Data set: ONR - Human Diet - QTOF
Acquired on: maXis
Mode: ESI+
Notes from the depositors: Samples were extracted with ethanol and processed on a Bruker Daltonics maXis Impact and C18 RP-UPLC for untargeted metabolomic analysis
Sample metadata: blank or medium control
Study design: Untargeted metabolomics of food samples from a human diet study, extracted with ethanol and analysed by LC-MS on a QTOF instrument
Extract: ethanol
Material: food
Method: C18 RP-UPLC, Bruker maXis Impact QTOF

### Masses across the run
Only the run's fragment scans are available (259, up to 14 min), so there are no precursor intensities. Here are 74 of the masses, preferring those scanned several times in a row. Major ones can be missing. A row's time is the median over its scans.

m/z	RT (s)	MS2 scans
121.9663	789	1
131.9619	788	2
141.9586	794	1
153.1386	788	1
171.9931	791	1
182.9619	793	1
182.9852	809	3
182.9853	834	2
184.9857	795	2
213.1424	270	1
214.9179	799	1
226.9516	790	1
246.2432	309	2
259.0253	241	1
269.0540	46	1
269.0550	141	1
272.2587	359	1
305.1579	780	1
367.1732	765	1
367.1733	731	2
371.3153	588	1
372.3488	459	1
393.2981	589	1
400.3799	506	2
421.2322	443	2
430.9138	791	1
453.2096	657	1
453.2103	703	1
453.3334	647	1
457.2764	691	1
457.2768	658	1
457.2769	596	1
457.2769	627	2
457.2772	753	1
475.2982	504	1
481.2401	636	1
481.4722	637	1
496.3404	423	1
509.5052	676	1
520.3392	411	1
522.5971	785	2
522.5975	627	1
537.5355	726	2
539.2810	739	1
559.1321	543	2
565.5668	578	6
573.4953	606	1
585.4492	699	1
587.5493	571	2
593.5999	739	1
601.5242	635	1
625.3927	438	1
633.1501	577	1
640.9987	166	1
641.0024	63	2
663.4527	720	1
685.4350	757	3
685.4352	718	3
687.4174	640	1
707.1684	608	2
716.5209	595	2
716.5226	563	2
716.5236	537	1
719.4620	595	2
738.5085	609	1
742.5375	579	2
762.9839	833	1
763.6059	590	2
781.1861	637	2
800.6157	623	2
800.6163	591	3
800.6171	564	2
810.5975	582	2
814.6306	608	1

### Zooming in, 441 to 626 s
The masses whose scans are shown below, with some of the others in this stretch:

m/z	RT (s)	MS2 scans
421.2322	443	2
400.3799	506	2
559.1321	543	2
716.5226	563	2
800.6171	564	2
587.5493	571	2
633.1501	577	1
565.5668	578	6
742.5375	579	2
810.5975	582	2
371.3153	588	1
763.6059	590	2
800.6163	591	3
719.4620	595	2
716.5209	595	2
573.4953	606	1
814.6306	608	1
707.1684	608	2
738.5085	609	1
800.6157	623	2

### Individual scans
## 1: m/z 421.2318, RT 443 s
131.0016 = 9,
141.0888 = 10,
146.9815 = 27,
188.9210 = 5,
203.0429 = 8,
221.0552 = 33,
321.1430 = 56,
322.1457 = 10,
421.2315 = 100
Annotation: Ion C18H39NaO7P+, likely [M+Na]+ of C18H39O7P; structure open. Likely class: Organic phosphoric acids and derivatives.
Assigned peaks: 421.2315 C18H39NaO7P+ precursor; 321.1430 C12H27NaO6P+; 221.0552 C6H15NaO5P+; 146.9815 C2H5NaO4P+; 141.0888 C6H14NaO2+
Structure candidates for C18H39O7P [M+Na]+, most likely first: Tri(butoxyethyl)phosphate, CCCCOCCOP(=O)(OCCOCCCC)OCCOCCCC (0.17); something else (0.83)

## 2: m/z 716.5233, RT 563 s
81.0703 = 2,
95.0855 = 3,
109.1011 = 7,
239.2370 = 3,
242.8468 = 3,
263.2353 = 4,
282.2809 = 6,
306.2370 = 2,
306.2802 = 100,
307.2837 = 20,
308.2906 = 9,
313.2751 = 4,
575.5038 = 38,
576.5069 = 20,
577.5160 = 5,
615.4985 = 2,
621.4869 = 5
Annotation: Lipid: PE 34:2 (C39H74NO8P, [M+H]+).
Assigned peaks: 621.4869 C34H70O7P+; 575.5038 C37H67O4+; 313.2751 C19H37O3+; 306.2802 C20H36NO+; 109.1011 C8H13+

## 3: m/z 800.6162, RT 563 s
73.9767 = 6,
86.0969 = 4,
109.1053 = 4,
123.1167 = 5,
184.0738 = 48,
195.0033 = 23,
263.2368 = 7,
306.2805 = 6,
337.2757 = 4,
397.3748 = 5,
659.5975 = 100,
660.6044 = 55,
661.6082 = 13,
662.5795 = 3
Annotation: Ion formula C45H87NO8P+; adduct and structure open.
Assigned peaks: 660.6044 C39H83NO4P+; 659.5975 C43H79O4+; 306.2805 C20H36NO+; 263.2368 C18H31O+; 184.0738 C5H15NO4P+; 123.1167 C9H15+; 86.0969 C5H12N+

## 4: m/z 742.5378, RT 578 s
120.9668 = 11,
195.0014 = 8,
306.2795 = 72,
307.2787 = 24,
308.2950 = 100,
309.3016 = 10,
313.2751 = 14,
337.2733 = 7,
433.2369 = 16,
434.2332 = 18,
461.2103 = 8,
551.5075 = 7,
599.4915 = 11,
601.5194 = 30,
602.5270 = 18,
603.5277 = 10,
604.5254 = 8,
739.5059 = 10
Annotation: phosphatidylethanolamine; PE 36:3; C41H76NO8P; [M+H]+.
Assigned peaks: 602.5270 C35H73NO4P+; 601.5194 C39H69O4+; 599.4915 C38H65NO4+•; 433.2369 C21H38O7P+; 337.2733 C21H37O3+; 313.2751 C19H37O3+; 308.2950 C20H38NO+; 306.2795 C20H36NO+

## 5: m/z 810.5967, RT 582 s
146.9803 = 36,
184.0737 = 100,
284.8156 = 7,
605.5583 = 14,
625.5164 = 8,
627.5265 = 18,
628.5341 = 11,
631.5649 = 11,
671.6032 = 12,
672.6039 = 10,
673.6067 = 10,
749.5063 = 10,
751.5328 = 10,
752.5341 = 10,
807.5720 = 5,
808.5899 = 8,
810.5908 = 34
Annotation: Ion formula C44H86NNaO8P+; adduct and structure open.
Assigned peaks: 810.5908 C44H86NNaO8P+ precursor; 672.6039 C40H83NO4P+

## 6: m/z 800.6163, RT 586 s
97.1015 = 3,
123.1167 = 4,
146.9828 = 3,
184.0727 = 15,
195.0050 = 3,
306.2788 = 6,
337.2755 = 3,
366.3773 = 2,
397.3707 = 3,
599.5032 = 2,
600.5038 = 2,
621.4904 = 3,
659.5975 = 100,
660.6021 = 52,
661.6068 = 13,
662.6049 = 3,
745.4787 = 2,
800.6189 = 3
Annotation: Ion formula C45H87NO8P+; adduct and structure open. Likely class: Glycerophospholipids.
Assigned peaks: 800.6189 C45H87NO8P+ precursor; 659.5975 C43H79O4+; 306.2788 C20H36NO+; 184.0727 C5H15NO4P+; 123.1167 C9H15+

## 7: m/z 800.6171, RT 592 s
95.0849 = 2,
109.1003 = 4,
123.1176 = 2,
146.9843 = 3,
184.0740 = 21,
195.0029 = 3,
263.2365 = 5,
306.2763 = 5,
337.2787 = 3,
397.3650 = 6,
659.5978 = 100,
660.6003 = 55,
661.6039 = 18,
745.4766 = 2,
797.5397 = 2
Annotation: Ion formula C45H87NO8P+; adduct and structure open.
Assigned peaks: 659.5978 C43H79O4+; 263.2365 C18H31O+; 184.0740 C5H15NO4P+; 109.1003 C8H13+

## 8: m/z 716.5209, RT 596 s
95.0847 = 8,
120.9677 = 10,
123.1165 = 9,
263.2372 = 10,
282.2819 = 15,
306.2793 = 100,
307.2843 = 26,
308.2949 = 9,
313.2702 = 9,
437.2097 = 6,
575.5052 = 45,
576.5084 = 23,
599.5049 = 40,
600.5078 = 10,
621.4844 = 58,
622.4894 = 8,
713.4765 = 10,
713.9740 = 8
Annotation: PE 34:2, C39H74NO8P, [M+H]+; phosphatidylethanolamine by its class-specific fragments.
Assigned peaks: 621.4844 C34H70O7P+; 575.5052 C37H67O4+; 308.2949 C20H38NO+; 306.2793 C20H36NO+; 263.2372 C18H31O+; 123.1165 C9H15+; 120.9677 C2H2O4P+; 95.0847 C7H11+

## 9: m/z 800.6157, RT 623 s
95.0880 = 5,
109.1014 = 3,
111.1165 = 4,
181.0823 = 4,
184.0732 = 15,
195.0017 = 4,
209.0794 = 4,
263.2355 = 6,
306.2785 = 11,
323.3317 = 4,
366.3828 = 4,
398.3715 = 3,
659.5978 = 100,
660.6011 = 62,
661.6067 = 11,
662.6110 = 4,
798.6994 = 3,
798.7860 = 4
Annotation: Ion formula C45H87NO8P+; adduct and structure open.
Assigned peaks: 659.5978 C43H79O4+; 323.3317 C22H43O+; 306.2785 C20H36NO+; 184.0732 C5H15NO4P+

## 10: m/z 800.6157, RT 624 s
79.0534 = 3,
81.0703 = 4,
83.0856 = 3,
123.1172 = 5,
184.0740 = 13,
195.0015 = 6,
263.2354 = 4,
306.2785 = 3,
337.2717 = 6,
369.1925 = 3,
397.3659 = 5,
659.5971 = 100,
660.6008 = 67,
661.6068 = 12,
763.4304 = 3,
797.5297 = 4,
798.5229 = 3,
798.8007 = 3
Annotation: Ion formula C45H87NO8P+; adduct and structure open.
Assigned peaks: 659.5971 C43H79O4+; 184.0740 C5H15NO4P+; 123.1172 C9H15+; 81.0703 C6H9+

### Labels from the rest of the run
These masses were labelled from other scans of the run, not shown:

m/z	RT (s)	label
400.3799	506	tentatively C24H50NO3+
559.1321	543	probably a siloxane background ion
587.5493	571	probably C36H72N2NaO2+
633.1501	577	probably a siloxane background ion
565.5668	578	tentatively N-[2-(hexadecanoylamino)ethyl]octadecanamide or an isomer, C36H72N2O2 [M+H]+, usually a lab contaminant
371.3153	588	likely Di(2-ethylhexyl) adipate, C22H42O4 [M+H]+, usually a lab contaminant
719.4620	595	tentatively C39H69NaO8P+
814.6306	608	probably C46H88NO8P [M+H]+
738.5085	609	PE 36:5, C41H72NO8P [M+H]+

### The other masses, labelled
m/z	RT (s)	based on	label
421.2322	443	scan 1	probably C18H39O7P [M+Na]+
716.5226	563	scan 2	PE 34:2, C39H74NO8P [M+H]+
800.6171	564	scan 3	C45H87NO8P+
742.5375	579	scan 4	PE 36:3, C41H76NO8P [M+H]+
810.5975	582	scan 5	C44H86NNaO8P+
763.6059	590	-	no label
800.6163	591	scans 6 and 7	C45H87NO8P+
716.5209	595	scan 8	PE 34:2, C39H74NO8P [M+H]+
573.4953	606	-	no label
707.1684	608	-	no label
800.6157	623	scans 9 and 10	C45H87NO8P+